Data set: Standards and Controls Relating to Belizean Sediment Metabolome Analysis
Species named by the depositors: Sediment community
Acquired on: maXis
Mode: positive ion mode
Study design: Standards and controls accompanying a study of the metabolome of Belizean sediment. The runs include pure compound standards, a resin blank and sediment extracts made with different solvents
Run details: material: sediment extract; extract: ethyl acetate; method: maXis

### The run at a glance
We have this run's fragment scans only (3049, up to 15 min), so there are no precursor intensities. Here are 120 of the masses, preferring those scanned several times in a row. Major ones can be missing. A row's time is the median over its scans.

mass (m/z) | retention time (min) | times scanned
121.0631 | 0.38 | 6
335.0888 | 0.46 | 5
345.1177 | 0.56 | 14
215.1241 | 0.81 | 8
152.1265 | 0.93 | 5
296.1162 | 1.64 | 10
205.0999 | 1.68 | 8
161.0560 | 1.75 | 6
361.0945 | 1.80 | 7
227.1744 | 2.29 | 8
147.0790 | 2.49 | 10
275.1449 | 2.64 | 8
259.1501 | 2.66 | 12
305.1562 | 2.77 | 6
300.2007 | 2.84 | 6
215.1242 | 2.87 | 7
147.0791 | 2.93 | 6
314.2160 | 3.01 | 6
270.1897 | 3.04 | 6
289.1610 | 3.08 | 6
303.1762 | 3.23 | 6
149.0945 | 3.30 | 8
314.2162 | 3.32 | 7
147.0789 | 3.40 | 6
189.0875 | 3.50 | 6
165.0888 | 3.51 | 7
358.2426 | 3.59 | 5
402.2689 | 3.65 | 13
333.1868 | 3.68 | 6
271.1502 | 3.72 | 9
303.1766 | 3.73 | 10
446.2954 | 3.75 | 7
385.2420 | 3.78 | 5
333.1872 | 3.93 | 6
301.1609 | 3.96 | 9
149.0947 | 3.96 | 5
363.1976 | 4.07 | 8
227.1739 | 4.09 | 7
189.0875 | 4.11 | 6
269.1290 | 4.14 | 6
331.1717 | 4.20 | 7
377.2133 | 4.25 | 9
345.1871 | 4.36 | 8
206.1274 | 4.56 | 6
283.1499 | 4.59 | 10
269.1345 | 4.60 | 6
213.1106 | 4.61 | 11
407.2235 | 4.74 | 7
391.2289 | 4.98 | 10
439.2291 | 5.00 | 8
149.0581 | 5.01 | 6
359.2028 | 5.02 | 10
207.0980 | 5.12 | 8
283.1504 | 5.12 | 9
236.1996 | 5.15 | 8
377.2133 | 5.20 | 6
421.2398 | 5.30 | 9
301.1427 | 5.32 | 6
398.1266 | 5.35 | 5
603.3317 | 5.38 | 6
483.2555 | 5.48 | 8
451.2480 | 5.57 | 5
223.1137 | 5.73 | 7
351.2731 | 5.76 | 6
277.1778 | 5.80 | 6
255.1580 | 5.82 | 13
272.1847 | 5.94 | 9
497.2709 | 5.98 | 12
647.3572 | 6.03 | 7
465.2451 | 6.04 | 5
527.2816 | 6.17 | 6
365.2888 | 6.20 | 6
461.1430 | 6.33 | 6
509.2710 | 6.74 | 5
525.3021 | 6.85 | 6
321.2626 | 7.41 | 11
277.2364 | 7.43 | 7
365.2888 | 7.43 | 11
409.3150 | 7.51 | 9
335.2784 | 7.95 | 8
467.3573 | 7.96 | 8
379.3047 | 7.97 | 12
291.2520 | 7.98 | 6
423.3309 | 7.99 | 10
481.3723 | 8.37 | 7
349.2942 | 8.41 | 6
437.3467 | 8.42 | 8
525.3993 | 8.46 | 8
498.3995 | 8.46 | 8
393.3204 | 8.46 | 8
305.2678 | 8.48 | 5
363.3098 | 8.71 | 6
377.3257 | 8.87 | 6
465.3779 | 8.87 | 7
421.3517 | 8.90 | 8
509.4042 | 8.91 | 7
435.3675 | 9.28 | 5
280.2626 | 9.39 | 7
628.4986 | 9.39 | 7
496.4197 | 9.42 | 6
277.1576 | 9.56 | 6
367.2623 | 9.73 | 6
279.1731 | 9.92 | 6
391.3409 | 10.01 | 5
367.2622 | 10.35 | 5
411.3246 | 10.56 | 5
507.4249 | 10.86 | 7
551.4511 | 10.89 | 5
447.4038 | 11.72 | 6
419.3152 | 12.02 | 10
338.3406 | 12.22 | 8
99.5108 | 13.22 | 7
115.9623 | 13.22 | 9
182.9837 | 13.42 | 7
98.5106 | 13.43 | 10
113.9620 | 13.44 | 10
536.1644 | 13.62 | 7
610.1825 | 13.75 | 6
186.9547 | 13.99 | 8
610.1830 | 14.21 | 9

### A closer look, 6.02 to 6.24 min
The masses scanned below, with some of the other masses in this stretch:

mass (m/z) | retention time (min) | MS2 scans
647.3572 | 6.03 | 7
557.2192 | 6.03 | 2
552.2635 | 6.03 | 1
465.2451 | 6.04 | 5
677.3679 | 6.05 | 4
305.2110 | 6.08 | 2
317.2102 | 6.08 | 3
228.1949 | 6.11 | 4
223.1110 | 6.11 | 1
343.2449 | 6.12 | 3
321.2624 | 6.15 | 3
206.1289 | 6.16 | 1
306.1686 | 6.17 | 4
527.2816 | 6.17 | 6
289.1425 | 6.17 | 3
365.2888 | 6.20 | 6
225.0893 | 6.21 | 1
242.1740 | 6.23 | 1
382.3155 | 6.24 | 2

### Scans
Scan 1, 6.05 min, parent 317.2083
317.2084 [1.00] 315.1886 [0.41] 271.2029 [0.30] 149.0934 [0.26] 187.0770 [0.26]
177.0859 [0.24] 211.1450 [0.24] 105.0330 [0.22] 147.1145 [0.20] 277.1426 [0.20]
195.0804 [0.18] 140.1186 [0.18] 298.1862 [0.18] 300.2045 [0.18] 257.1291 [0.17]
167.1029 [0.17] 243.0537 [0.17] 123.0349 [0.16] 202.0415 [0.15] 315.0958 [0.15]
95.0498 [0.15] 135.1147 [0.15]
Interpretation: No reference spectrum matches. Formula: undetermined.

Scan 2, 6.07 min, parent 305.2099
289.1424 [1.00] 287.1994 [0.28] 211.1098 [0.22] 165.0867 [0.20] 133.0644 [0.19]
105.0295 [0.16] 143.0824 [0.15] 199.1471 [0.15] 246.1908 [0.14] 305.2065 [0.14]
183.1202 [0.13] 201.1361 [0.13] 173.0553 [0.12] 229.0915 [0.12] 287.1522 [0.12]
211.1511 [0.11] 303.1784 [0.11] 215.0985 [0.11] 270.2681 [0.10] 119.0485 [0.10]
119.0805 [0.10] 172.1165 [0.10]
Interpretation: Best ion formula, uncertain: C19H29O3+. Some main peaks are unassigned, so the spectrum may be mixed.

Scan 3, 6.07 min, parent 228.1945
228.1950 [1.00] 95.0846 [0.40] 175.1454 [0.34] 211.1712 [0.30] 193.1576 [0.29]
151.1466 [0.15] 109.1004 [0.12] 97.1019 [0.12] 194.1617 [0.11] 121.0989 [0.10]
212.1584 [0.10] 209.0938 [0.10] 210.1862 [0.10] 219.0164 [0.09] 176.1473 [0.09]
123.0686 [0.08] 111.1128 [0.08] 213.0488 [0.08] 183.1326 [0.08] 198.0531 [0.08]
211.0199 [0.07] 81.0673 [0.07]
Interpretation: Tentatively 1-(heptan-2-ylamino)cyclopentane-1-carboxylic acid, CCCCCC(C)NC1(C(=O)O)CCCC1 or a related isomer (C13H25NO2, [M+H]+).

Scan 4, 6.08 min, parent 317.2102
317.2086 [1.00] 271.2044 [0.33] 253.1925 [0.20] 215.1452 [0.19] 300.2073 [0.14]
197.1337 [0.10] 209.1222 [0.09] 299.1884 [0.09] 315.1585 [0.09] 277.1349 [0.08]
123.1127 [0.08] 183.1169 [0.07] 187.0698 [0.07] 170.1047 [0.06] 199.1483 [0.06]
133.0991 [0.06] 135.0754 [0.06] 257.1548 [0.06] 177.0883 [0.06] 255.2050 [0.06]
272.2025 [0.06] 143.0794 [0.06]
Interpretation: Composition C20H29O3+; not identified further.

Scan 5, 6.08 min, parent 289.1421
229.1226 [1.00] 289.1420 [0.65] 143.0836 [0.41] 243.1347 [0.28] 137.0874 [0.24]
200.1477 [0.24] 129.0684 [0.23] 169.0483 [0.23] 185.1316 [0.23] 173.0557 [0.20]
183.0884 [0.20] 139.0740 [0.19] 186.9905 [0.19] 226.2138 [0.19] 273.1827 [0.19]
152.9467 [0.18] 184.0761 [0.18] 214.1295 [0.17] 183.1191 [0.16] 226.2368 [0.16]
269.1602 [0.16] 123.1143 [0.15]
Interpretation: Composition C17H21O4+; not identified further. This scan alone may not settle the call.

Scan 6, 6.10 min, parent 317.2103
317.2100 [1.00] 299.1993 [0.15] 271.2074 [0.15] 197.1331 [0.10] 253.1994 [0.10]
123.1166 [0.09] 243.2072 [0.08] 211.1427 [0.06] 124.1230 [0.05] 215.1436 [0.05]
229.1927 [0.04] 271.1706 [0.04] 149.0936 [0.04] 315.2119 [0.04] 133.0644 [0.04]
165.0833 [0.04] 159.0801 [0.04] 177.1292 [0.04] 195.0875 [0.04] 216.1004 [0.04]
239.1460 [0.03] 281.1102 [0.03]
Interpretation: Likely formula C20H28O3 ([M+H]+, ion C20H29O3+).

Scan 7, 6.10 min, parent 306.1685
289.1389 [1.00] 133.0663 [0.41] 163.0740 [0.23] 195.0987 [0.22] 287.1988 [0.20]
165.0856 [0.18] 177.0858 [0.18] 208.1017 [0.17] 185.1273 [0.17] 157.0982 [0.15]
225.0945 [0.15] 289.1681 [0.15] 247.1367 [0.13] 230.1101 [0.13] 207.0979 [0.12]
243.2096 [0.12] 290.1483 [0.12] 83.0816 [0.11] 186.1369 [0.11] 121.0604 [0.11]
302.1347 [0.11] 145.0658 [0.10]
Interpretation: Best ion formula, uncertain: C17H24NO4+. This scan alone may not settle the call. Some main peaks are unassigned, so the spectrum may be mixed.

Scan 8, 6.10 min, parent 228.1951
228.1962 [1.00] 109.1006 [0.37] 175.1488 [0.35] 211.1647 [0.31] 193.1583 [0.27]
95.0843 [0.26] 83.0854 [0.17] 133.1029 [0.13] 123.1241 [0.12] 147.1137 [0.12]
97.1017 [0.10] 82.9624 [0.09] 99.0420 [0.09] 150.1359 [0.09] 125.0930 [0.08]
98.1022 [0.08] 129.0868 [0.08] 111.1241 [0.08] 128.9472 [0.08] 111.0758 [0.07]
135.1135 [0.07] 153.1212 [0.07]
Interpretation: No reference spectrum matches. Formula: undetermined. Precursor loses H2O + NH3 to 193.1583. Low-mass fragments fit 109.1006 C8H13+, 95.0843 C7H11+, 83.0854 C6H11+.

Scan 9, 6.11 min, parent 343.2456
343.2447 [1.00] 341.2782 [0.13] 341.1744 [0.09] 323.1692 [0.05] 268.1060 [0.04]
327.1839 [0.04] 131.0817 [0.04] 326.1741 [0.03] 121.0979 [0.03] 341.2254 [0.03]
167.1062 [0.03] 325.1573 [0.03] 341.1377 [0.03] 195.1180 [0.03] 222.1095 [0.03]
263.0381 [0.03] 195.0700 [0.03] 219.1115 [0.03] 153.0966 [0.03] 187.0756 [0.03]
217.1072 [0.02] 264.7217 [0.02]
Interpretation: Best ion formula, uncertain: C17H36NaO5+. This ion alone may not settle the call.

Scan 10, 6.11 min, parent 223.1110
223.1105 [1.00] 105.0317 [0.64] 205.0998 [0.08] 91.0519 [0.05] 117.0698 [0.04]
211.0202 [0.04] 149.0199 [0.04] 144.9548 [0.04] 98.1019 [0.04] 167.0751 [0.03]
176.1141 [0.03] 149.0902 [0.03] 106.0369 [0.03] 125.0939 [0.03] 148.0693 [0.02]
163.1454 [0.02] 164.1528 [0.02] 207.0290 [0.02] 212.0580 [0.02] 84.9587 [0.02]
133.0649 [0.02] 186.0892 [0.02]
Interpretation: Best ion formula, uncertain: C16H15O+. This spectrum alone may not be enough to confirm it.

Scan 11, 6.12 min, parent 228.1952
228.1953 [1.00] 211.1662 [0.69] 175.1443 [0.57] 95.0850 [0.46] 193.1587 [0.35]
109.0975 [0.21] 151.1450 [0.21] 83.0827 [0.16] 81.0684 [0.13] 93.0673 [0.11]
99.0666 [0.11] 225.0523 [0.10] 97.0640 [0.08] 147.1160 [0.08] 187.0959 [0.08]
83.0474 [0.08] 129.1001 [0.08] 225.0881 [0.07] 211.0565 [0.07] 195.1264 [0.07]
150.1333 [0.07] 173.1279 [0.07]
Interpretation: Composition C13H26NO2+; not identified further.

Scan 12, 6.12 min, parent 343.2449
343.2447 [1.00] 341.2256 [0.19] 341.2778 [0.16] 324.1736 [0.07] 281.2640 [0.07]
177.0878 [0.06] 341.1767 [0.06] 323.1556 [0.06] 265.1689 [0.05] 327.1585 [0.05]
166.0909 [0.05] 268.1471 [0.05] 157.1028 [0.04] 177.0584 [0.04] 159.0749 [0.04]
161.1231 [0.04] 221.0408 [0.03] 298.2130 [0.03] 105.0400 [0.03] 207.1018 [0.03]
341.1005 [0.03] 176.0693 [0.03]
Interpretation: Best ion formula, uncertain: C17H36NaO5+. This ion alone may not settle the call.

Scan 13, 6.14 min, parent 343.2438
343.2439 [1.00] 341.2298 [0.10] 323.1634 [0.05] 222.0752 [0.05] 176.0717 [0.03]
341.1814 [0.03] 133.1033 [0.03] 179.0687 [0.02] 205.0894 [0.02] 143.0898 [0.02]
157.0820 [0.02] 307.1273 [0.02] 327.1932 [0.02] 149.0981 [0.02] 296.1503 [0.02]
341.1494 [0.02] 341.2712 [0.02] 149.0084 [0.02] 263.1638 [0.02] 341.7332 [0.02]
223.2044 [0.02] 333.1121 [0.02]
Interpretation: Best ion formula, uncertain: C17H36NaO5+. This ion alone may not settle the call.

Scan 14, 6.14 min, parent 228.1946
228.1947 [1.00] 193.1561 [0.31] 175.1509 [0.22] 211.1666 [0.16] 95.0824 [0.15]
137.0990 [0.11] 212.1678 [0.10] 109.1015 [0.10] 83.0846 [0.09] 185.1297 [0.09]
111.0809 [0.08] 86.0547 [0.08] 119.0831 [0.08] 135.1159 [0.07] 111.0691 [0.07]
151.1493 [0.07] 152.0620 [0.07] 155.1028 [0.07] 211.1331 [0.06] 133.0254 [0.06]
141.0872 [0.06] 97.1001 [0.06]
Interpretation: Best ion formula, uncertain: C13H26NO2+.

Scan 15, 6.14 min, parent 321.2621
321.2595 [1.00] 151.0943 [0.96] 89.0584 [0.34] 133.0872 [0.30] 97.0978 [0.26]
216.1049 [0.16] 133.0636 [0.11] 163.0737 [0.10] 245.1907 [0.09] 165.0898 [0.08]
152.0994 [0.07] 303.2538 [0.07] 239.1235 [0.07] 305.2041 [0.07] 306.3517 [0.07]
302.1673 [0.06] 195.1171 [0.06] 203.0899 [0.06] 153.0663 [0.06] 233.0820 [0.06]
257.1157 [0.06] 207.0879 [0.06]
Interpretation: Best ion formula, uncertain: C17H37O5+.

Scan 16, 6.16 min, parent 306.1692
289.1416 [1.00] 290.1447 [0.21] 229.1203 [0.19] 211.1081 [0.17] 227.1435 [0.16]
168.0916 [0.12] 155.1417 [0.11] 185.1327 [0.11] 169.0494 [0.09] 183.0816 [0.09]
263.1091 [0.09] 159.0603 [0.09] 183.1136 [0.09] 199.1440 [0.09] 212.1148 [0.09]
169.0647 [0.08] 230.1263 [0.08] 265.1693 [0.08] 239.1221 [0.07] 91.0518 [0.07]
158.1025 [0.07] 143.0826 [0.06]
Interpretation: Composition C17H24NO4+; not identified further.
Fragment ions: 289.1416 = C17H21O4+; 229.1203 = C15H17O2+; 168.0916 = C13H12+•; 155.1417 = C10H19O+

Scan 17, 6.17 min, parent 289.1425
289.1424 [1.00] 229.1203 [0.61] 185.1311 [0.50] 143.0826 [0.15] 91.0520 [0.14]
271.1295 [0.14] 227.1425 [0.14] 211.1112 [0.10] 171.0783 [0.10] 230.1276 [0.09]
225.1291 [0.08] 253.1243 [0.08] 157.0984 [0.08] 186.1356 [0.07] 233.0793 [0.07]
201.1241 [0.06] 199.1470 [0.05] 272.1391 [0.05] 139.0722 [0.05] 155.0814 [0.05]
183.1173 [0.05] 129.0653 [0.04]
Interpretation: Composition C17H21O4+; not identified further.
Fragment ions: 289.1424 = C17H21O4+ (precursor); 233.0793 = C13H13O4+; 230.1276 = C15H18O2+•; 229.1203 = C15H17O2+; 227.1425 = C16H19O+; 211.1112 = C15H15O+; 199.1470 = C15H19+; 185.1311 = C14H17+; 171.0783 = C12H11O+

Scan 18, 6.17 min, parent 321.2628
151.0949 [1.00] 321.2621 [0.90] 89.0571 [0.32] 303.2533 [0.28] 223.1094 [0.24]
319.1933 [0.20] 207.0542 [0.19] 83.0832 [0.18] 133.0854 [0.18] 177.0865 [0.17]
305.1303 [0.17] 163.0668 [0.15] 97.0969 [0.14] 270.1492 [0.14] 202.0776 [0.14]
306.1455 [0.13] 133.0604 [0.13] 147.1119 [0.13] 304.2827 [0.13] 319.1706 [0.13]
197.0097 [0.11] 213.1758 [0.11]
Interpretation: Best ion formula, uncertain: C17H37O5+. Some main peaks are unassigned, so the spectrum may be mixed.

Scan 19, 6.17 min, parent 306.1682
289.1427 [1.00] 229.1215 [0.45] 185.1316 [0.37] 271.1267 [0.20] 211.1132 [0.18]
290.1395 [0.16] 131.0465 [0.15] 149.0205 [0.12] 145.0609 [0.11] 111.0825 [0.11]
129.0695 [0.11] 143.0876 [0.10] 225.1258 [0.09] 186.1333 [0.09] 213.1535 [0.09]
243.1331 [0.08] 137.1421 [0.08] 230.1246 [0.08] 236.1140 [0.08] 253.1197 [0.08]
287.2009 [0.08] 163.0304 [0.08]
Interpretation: Best ion formula, uncertain: C17H24NO4+.

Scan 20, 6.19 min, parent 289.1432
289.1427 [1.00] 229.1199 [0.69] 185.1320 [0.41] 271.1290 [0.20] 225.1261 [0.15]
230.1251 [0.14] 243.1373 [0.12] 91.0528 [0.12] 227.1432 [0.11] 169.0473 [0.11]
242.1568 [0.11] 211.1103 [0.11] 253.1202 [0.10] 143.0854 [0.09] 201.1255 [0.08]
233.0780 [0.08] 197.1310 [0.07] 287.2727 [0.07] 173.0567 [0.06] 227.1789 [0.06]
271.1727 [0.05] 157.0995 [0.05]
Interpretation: Composition C17H21O4+; not identified further.
Fragment ions: 289.1427 = C17H21O4+ (precursor); 253.1202 = C17H17O2+; 243.1373 = C16H19O2+; 229.1199 = C15H17O2+; 225.1261 = C16H17O+; 211.1103 = C15H15O+; 201.1255 = C14H17O+; 197.1310 = C15H17+; 185.1320 = C14H17+; 157.0995 = C12H13+; 143.0854 = C11H11+; 91.0528 = C7H7+

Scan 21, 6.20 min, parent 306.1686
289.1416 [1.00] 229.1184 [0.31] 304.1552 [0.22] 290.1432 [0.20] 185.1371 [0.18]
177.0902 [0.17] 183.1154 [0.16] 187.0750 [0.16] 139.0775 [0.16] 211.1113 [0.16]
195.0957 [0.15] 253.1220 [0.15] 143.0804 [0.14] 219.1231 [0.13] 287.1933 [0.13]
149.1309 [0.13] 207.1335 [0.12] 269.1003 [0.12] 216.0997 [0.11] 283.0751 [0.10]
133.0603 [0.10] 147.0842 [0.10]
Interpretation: Best ion formula, uncertain: C17H24NO4+.
Fragment ions: 289.1416 = C17H21O4+; 219.1231 = C13H17NO2+•; 216.0997 = C13H14NO2+; 211.1113 = C15H15O+; 187.0750 = C12H11O2+; 183.1154 = C14H15+; 177.0902 = C11H13O2+; 149.1309 = C11H17+

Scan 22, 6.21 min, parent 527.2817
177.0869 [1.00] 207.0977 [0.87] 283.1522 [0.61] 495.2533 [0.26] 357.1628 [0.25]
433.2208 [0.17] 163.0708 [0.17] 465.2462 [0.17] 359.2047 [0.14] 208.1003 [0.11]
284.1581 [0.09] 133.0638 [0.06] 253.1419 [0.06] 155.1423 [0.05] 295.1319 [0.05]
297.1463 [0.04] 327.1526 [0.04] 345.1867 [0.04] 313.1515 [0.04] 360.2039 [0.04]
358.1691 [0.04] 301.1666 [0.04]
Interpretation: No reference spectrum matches. Formula: undetermined. Precursor loses CH4O to 495.2533. Low-mass fragments fit 155.1423 C10H19O+.

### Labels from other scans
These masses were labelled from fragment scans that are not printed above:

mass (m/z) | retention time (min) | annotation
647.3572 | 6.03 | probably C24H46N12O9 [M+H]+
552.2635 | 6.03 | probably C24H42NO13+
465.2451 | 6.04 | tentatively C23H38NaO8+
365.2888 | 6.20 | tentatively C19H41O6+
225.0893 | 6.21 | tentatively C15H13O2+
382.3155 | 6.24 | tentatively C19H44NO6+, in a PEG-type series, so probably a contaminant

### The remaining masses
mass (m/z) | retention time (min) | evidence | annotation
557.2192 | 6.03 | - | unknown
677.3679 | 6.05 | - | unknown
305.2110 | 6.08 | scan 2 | tentatively C19H29O3+ (the spectrum may be mixed)
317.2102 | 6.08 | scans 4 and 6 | probably C20H28O3 [M+H]+
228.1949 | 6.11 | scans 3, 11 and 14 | tentatively 1-(heptan-2-ylamino)cyclopentane-1-carboxylic acid or an isomer, C13H25NO2 [M+H]+
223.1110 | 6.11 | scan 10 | tentatively C16H15O+
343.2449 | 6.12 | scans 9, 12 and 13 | tentatively C17H36NaO5+
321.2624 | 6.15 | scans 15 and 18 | tentatively C17H37O5+
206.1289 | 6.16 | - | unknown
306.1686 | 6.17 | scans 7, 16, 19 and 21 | tentatively C17H24NO4+ (the spectrum may be mixed)
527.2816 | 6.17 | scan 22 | unknown
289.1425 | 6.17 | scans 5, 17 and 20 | probably C17H21O4+
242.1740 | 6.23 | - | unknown